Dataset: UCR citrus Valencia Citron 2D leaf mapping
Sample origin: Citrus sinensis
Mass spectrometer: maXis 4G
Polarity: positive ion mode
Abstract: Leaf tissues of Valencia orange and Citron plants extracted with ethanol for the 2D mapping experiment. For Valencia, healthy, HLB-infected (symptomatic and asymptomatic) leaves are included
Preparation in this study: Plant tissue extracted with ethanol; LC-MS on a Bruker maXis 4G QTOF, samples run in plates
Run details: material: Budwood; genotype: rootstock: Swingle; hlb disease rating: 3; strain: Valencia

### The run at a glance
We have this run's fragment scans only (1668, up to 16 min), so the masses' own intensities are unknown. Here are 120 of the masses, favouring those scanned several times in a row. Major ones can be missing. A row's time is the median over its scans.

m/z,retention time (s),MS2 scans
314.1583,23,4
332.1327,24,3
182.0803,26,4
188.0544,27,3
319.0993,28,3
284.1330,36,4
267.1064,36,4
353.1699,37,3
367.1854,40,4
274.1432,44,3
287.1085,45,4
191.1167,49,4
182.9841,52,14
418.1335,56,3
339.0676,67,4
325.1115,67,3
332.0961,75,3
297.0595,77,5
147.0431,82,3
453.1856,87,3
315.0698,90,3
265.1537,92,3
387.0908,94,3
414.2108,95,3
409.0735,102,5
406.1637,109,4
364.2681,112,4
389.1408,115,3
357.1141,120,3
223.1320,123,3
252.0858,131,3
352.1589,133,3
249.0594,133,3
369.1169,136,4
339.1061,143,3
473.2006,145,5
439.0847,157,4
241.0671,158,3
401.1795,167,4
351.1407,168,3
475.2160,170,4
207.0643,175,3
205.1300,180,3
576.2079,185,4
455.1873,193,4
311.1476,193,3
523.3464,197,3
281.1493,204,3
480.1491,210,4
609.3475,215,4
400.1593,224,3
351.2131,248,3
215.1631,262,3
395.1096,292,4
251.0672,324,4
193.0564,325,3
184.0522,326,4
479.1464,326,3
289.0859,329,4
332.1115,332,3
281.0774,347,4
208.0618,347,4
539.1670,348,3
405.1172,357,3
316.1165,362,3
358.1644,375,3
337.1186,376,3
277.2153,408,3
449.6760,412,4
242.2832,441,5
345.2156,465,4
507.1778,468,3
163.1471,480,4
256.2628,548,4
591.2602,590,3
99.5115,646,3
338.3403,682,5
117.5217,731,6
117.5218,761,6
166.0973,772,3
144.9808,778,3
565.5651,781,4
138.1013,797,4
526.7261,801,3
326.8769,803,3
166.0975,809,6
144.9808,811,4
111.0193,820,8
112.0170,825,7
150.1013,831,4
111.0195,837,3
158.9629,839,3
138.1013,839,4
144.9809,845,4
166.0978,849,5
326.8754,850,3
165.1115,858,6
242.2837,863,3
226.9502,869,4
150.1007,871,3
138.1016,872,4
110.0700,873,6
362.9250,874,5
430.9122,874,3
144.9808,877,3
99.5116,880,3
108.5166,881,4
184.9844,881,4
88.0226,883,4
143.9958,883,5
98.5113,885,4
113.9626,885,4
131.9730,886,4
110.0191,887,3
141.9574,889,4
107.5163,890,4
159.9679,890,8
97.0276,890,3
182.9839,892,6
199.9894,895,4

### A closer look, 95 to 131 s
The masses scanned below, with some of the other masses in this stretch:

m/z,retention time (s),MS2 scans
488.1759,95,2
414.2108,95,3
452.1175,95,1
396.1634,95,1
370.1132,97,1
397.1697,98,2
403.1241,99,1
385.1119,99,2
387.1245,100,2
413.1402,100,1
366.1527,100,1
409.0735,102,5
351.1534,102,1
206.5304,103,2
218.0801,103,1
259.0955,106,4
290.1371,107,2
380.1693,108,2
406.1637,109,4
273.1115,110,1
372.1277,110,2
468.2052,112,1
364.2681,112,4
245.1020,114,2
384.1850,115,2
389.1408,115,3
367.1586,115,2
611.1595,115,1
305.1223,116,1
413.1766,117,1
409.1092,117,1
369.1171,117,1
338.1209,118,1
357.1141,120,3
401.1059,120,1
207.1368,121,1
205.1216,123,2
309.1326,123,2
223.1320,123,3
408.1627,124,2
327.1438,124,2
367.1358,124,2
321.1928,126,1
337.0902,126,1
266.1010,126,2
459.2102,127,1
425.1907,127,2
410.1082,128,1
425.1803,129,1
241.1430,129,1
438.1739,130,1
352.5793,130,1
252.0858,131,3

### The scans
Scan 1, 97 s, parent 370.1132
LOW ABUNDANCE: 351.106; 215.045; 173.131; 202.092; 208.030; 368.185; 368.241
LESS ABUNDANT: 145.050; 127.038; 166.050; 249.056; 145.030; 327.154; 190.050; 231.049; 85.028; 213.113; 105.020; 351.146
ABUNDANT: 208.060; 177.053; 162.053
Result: Best ion formula, uncertain: C16H20NO9+.
Peaks:
m/z 231.049 C9H11O7+
m/z 213.113 C11H17O4+
m/z 208.060 C10H10NO4+
m/z 190.050 C10H8NO3+
m/z 177.053 C10H9O3+
m/z 173.131 C13H17+
m/z 166.050 C8H8NO3+
m/z 145.050 C6H9O4+
m/z 127.038 C6H7O3+
m/z 85.028 C4H5O2+

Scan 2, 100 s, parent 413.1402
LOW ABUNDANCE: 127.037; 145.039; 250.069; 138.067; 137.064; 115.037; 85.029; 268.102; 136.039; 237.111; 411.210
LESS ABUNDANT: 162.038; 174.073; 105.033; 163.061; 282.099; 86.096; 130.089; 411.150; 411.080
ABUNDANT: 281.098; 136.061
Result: [M+H]+ of C15H20N6O8; best candidate, uncertain: N6-Threonylcarbamoyladenosine, CC(O)C(NC(=O)Nc1ncnc2c1ncn2C1OC(CO)C(O)C1O)C(=O)O. Class: Purine nucleosides.
Peaks:
m/z 145.039 C8H5N2O+
m/z 136.039 C7H6NO2+
m/z 105.033 C7H5O+
m/z 86.096 C5H12N+
m/z 85.029 C4H5O2+
Chance of each structure for C15H20N6O8 [M+H]+:
N6-Threonylcarbamoyladenosine, CC(O)C(NC(=O)Nc1ncnc2c1ncn2C1OC(CO)C(O)C1O)C(=O)O (0.52)
CC(O)C(NC(=O)Nc1ncnc2c1ncn2C1(O)COC(CO)C1O)C(=O)O (0.03)
other (0.45)

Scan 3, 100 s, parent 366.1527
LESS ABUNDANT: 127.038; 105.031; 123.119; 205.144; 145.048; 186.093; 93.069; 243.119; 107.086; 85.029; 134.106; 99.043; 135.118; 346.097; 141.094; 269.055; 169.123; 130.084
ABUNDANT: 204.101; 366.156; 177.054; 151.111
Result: Losses from the precursor: C6H10O5 to 204.101. Small ions: 135.118 C10H15+, 107.086 C8H11+, 85.029 C4H5O2+.

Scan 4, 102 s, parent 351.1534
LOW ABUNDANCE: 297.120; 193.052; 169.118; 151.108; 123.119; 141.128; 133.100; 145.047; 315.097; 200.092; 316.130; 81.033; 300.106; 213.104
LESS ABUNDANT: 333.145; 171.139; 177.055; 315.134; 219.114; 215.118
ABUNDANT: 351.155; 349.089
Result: Best ion formula, uncertain: C17H23N2O6+. The call may need more than this one scan.
Peaks:
m/z 351.155 C17H23N2O6+ (precursor)
m/z 333.145 C17H21N2O5+ (loss of H2O)
m/z 315.134 C17H19N2O4+ (loss of 2 H2O)
m/z 219.114 C12H15N2O2+
m/z 215.118 C13H15N2O+
m/z 200.092 C9H14NO4+
m/z 177.055 C10H9O3+
m/z 171.139 C10H19O2+
m/z 151.108 C5H15N2O3+
m/z 141.128 C9H17O+
m/z 133.100 C10H13+
m/z 81.033 C5H5O+

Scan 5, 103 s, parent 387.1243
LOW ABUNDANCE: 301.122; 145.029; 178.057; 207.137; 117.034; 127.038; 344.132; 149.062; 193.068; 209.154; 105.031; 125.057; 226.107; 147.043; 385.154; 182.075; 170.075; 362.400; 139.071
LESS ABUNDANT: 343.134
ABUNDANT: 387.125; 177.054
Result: Losses from the precursor: CO2 to 343.134, C3H2O3 to 301.122.

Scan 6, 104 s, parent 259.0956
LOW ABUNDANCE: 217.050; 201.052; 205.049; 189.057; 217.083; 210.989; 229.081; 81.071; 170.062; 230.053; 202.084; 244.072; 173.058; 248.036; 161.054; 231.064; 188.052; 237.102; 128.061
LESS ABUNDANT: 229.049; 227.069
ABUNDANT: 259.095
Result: Ion formula C15H15O4+; adduct and structure open.
Peaks:
m/z 259.095 C15H15O4+ (precursor)
m/z 231.064 C13H11O4+ (loss of C2H4)
m/z 229.049 C13H9O4+ (loss of C2H6)
m/z 227.069 C14H11O3+ (loss of CH4O)
m/z 217.050 C12H9O4+ (loss of C3H6)
m/z 205.049 C11H9O4+ (loss of C4H6)
m/z 173.058 C11H9O2+ (loss of C4H6O2)
m/z 81.071 C6H9+
Chance of each structure for C15H14O4 [M+H]+:
5-Methoxyseselin, COc1cc2c(c3oc(=O)ccc13)C=CC(C)(C)O2 (0.07)
4-methoxy-8,8-dimethylpyrano[2,3-f]chromen-2-one, COc1cc(=O)oc2c3c(ccc12)OC(C)(C)C=C3 (0.06)
Alloxanthoxyletin, COc1cc2oc(=O)ccc2c2c1C=CC(C)(C)O2 (0.05)
Xanthoxyletin, COc1c2c(cc3oc(=O)ccc13)OC(C)(C)C=C2 (0.04)
other (0.78)

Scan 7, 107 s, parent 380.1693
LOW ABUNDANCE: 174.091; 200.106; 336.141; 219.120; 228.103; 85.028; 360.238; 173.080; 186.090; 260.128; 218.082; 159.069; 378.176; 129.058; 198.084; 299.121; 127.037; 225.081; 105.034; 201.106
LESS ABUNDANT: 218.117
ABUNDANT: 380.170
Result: Ion C19H26NO7+, likely [M+H]+ of C19H25NO7; structure open.
Peaks:
m/z 380.170 C19H26NO7+ (precursor)
m/z 336.141 C17H22NO6+ (loss of C2H4O)
m/z 260.128 C15H18NO3+
m/z 228.103 C14H14NO2+
m/z 218.117 C13H16NO2+
m/z 218.082 C12H12NO3+
m/z 200.106 C13H14NO+
m/z 186.090 C12H12NO+
m/z 174.091 C11H12NO+
m/z 173.080 C8H13O4+
m/z 85.028 C4H5O2+

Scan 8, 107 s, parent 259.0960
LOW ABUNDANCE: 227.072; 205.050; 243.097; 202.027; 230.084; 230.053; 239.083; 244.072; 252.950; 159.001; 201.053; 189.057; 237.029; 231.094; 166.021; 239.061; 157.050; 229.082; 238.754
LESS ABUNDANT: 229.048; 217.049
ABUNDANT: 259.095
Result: Ion formula C15H15O4+; adduct and structure open.
Peaks:
m/z 259.095 C15H15O4+ (precursor)
m/z 229.048 C13H9O4+ (loss of C2H6)
m/z 227.072 C14H11O3+ (loss of CH4O)
m/z 217.049 C12H9O4+ (loss of C3H6)
m/z 205.050 C11H9O4+ (loss of C4H6)
m/z 201.053 C12H9O3+ (loss of C3H6O)
m/z 157.050 C7H9O4+
Chance of each structure for C15H14O4 [M+H]+:
5-Methoxyseselin, COc1cc2c(c3oc(=O)ccc13)C=CC(C)(C)O2 (0.10)
Xanthoxyletin, COc1c2c(cc3oc(=O)ccc13)OC(C)(C)C=C2 (0.04)
Alloxanthoxyletin, COc1cc2oc(=O)ccc2c2c1C=CC(C)(C)O2 (0.03)
other (0.83)

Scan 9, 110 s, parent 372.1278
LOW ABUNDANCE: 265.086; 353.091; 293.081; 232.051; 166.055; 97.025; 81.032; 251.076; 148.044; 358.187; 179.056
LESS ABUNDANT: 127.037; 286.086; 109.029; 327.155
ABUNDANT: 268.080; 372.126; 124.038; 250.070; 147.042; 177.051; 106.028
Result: Ion C16H22NO9+, likely [M+H]+ of C16H21NO9; structure open.
Peaks:
m/z 372.126 C16H22NO9+ (precursor)
m/z 268.080 C12H14NO6+
m/z 250.070 C12H12NO5+
m/z 124.038 C6H6NO2+
m/z 109.029 C6H5O2+
m/z 106.028 C6H4NO+
m/z 81.032 C5H5O+
Chance of each structure for C16H21NO9 [M+H]+:
CC(C)(OC1OC(COC(=O)c2cccnc2)C(O)C(O)C1O)C(=O)O (in silico) (0.13)
other (0.87)

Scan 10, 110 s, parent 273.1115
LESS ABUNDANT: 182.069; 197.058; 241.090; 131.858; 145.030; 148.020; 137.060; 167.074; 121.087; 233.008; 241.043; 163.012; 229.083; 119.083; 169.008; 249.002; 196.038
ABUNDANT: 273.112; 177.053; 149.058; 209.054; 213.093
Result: Best ion formula, uncertain: C16H17O4+. Some main peaks are unassigned, so the spectrum may be mixed.

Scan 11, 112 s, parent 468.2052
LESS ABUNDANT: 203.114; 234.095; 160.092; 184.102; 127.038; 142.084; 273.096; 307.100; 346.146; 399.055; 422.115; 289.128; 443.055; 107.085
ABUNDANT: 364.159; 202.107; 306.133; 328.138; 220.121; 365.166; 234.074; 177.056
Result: Unassigned.

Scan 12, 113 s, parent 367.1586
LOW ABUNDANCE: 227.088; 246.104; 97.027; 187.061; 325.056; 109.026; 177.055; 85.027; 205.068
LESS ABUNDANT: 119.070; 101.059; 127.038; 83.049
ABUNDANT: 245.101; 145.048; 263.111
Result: Ion C15H27O10+, likely [M+H]+ of C15H26O10; structure open. Class: Saccharolipids.
Peaks:
m/z 263.111 C11H19O7+
m/z 245.101 C11H17O6+
m/z 187.061 C8H11O5+
m/z 145.048 C6H9O4+
m/z 127.038 C6H7O3+
m/z 119.070 C5H11O3+
m/z 101.059 C5H9O2+
m/z 97.027 C5H5O2+
m/z 83.049 C5H7O+

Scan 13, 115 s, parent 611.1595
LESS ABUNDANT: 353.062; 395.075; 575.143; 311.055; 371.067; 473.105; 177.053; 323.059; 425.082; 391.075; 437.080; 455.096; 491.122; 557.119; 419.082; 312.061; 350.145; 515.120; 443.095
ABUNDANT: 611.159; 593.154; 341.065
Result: Ion formula C27H31O16+; adduct and structure open.
Peaks:
m/z 611.159 C27H31O16+ (precursor)
m/z 593.154 C27H29O15+ (loss of H2O)
m/z 575.143 C27H27O14+ (loss of 2 H2O)
m/z 515.120 C25H23O12+
m/z 491.122 C23H23O12+
m/z 473.105 C23H21O11+
m/z 443.095 C22H19O10+
m/z 419.082 C16H19O13+
m/z 391.075 C11H19O15+
m/z 341.065 C18H13O7+
m/z 323.059 C11H15O11+
m/z 311.055 C17H11O6+
m/z 177.053 C10H9O3+

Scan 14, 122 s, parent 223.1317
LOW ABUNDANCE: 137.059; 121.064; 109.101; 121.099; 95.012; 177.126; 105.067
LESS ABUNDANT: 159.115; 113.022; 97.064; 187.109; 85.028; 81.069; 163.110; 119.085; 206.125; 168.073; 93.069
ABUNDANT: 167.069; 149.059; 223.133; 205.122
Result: Ion formula C13H19O3+; adduct and structure open.
Peaks:
m/z 223.133 C13H19O3+ (precursor)
m/z 205.122 C13H17O2+ (loss of H2O)
m/z 177.126 C12H17O+ (loss of CH2O2)
m/z 167.069 C9H11O3+ (loss of C4H8)
m/z 163.110 C11H15O+ (loss of C2H4O2)
m/z 159.115 C12H15+ (loss of CH2O2 + H2O)
m/z 149.059 C9H9O2+ (loss of C4H10O)
m/z 137.059 C8H9O2+ (loss of C5H10O)
m/z 121.064 C8H9O+
m/z 119.085 C9H11+
m/z 113.022 C5H5O3+
m/z 109.101 C8H13+
m/z 97.064 C6H9O+
m/z 95.012 C5H3O2+
m/z 93.069 C7H9+
m/z 85.028 C4H5O2+
m/z 81.069 C6H9+

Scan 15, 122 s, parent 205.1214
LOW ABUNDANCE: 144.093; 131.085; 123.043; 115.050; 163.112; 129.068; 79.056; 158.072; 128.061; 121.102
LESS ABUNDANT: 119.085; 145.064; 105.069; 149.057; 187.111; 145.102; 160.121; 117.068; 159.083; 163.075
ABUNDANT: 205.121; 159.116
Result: Ion formula C13H17O2+; adduct and structure open.
Peaks:
m/z 205.121 C13H17O2+ (precursor)
m/z 187.111 C13H15O+ (loss of H2O)
m/z 163.112 C11H15O+ (loss of C2H2O)
m/z 163.075 C10H11O2+ (loss of C3H6)
m/z 159.116 C12H15+ (loss of CH2O2)
m/z 145.102 C11H13+ (loss of C2H4O2)
m/z 145.064 C10H9O+ (loss of C3H8O)
m/z 131.085 C10H11+ (loss of C3H6O2)
m/z 123.043 C7H7O2+ (loss of C6H10)
m/z 121.102 C9H13+ (loss of C4H4O2)
m/z 119.085 C9H11+ (loss of C4H6O2)
m/z 105.069 C8H9+

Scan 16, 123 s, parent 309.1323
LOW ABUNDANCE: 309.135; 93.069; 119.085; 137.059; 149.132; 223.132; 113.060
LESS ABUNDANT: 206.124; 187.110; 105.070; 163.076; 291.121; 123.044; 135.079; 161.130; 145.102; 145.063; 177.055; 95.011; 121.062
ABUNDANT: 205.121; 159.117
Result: Ion formula C16H21O6+; adduct and structure open.
Peaks:
m/z 309.135 C16H21O6+ (precursor)
m/z 291.121 C16H19O5+ (loss of H2O)
m/z 223.132 C13H19O3+ (loss of C3H2O3)
m/z 205.121 C13H17O2+
m/z 177.055 C10H9O3+
m/z 163.076 C10H11O2+
m/z 159.117 C12H15+
m/z 149.132 C11H17+
m/z 145.102 C11H13+
m/z 145.063 C10H9O+
m/z 137.059 C8H9O2+
m/z 135.079 C9H11O+
m/z 123.044 C7H7O2+
m/z 119.085 C9H11+
m/z 113.060 C6H9O2+
m/z 105.070 C8H9+
m/z 93.069 C7H9+

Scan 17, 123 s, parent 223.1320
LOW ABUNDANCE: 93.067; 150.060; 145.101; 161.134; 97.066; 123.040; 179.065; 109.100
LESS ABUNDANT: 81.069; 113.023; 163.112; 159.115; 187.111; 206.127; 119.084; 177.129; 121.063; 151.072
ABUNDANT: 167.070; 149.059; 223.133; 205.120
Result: Ion formula C13H19O3+; adduct and structure open.
Peaks:
m/z 223.133 C13H19O3+ (precursor)
m/z 187.111 C13H15O+ (loss of 2 H2O)
m/z 177.129 C12H17O+ (loss of CH2O2)
m/z 167.070 C9H11O3+ (loss of C4H8)
m/z 163.112 C11H15O+ (loss of C2H4O2)
m/z 161.134 C12H17+ (loss of CH2O3)
m/z 149.059 C9H9O2+ (loss of C4H10O)
m/z 145.101 C11H13+ (loss of C2H6O3)
m/z 119.084 C9H11+
m/z 113.023 C5H5O3+
m/z 109.100 C8H13+
m/z 97.066 C6H9O+
m/z 81.069 C6H9+

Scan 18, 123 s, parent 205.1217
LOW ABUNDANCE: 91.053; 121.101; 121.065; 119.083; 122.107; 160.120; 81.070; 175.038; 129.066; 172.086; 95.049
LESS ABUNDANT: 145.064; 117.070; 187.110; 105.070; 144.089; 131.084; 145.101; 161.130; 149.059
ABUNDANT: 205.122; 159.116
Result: Ion formula C13H17O2+; adduct and structure open.
Peaks:
m/z 205.122 C13H17O2+ (precursor)
m/z 187.110 C13H15O+ (loss of H2O)
m/z 159.116 C12H15+ (loss of CH2O2)
m/z 149.059 C9H9O2+ (loss of C4H8)
m/z 145.101 C11H13+ (loss of C2H4O2)
m/z 145.064 C10H9O+ (loss of C3H8O)
m/z 121.101 C9H13+ (loss of C4H4O2)
m/z 121.065 C8H9O+ (loss of C5H8O)
m/z 117.070 C9H9+ (loss of C4H8O2)
m/z 105.070 C8H9+
m/z 95.049 C6H7O+
m/z 91.053 C7H7+
m/z 81.070 C6H9+

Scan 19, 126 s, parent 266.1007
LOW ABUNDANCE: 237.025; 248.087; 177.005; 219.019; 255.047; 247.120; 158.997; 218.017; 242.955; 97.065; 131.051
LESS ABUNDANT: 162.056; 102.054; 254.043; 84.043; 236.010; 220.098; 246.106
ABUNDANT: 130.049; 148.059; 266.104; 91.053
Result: Ion C13H16NO5+, likely [M+H]+ of C13H15NO5; structure open. Class: Carboxylic acids and derivatives.
Peaks:
m/z 266.104 C13H16NO5+ (precursor)
m/z 220.098 C12H14NO3+ (loss of CH2O2)
m/z 162.056 C9H8NO2+
m/z 148.059 C5H10NO4+
m/z 130.049 C5H8NO3+
m/z 102.054 C4H8NO2+
m/z 97.065 C6H9O+
m/z 91.053 C7H7+
Chance of each structure for C13H15NO5 [M+H]+:
N-Phenylacetylglutamic acid, O=C(O)CCC(NC(=O)Cc1ccccc1)C(=O)O (0.21)
CC(C(=O)O)C(NC(=O)Cc1ccccc1)C(=O)O (in silico) (0.04)
other (0.75)

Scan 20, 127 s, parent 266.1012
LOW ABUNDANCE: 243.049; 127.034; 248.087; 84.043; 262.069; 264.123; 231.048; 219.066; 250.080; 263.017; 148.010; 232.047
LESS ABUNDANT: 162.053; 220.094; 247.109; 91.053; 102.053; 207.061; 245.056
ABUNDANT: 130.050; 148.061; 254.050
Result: Ion C13H16NO5+, likely [M+H]+ of C13H15NO5; structure open. Class: Carboxylic acids and derivatives.
Peaks:
m/z 219.066 C12H11O4+ (loss of CH5NO)
m/z 148.061 C5H10NO4+
m/z 130.050 C5H8NO3+
m/z 91.053 C7H7+
m/z 84.043 C4H6NO+
Chance of each structure for C13H15NO5 [M+H]+:
N-Phenylacetylglutamic acid, O=C(O)CCC(NC(=O)Cc1ccccc1)C(=O)O (0.31)
CC(C(=O)O)C(NC(=O)Cc1ccccc1)C(=O)O (in silico) (0.05)
other (0.64)

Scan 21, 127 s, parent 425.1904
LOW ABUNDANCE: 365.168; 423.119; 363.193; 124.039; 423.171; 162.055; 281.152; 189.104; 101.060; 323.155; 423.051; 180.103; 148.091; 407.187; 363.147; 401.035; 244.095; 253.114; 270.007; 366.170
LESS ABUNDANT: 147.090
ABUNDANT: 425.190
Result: Losses from the precursor: C2H4O2 to 365.168. Ranked ion formulas (unconfirmed): C24H29N2O3S+, score 0.12.

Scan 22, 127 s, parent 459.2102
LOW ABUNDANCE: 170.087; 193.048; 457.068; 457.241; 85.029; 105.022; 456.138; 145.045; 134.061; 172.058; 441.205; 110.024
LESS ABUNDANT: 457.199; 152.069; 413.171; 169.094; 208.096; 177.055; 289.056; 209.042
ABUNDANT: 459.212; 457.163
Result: Losses from the precursor: C2H6O to 413.171. Small ions: 110.024 C5H4NO2+, 85.029 C4H5O2+.

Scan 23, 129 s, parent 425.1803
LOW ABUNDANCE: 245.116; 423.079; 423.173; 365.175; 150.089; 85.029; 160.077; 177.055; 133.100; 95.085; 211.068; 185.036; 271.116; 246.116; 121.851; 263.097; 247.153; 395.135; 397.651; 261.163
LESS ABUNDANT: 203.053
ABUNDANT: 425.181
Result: Losses from the precursor: C6H12O6 to 245.116. Small ions: 85.029 C4H5O2+.

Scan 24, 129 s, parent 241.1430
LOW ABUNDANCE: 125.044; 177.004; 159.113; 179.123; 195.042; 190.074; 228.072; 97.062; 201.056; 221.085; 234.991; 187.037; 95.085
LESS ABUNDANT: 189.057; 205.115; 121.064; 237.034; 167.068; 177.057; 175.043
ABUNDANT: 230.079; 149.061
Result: Best ion formula, uncertain: C13H21O4+. Another ion of the same compound would help confirm this. Some main peaks are unassigned, so the spectrum may be mixed.

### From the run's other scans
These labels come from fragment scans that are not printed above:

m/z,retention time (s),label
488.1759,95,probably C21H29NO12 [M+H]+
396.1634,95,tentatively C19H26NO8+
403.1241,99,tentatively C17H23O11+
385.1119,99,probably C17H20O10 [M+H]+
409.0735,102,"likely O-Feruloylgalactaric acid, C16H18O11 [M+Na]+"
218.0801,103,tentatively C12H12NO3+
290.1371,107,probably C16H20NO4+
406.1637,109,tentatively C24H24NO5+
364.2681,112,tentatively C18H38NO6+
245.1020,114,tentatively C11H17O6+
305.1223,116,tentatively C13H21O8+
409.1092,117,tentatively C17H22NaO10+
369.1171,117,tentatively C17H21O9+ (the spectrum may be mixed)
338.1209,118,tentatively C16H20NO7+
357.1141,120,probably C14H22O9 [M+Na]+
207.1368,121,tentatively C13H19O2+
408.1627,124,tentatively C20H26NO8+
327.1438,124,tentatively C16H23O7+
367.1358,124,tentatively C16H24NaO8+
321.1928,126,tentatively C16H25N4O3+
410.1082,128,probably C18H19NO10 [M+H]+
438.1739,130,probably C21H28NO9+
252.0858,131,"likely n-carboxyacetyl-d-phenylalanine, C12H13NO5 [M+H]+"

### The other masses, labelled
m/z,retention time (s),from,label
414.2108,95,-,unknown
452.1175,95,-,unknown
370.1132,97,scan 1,tentatively C16H20NO9+
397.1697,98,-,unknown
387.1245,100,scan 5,unknown
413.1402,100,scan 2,"tentatively N6-Threonylcarbamoyladenosine, C15H20N6O8 [M+H]+"
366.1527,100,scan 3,unknown
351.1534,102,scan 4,tentatively C17H23N2O6+
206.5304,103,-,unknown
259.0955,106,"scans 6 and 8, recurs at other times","C15H15O4+ (perhaps background, or a peak's tail)"
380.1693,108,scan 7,probably C19H25NO7 [M+H]+
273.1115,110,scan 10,tentatively C16H17O4+ (the spectrum may be mixed)
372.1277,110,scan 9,probably C16H21NO9 [M+H]+
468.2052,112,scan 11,unknown
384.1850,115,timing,probably [M+NH4]+ of the molecule that gives 367.1586 (C15H26O10)
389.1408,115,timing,probably [M+Na]+ of the molecule that gives 367.1586 (C15H26O10)
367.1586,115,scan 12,probably C15H26O10 [M+H]+
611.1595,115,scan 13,C27H31O16+
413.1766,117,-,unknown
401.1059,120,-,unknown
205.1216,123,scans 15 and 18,C13H17O2+
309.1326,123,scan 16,C16H21O6+
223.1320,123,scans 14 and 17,C13H19O3+
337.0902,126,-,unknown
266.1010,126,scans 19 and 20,probably C13H15NO5 [M+H]+
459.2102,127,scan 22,unknown
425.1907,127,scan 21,unknown
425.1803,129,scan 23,unknown
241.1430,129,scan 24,tentatively C13H21O4+ (the spectrum may be mixed)
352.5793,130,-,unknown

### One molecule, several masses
- At 115 s, 3 masses probably come from one molecule, C15H26O10: 367.1586 [M+H]+, 389.1408 [M+Na]+ and 384.1850 [M+NH4]+.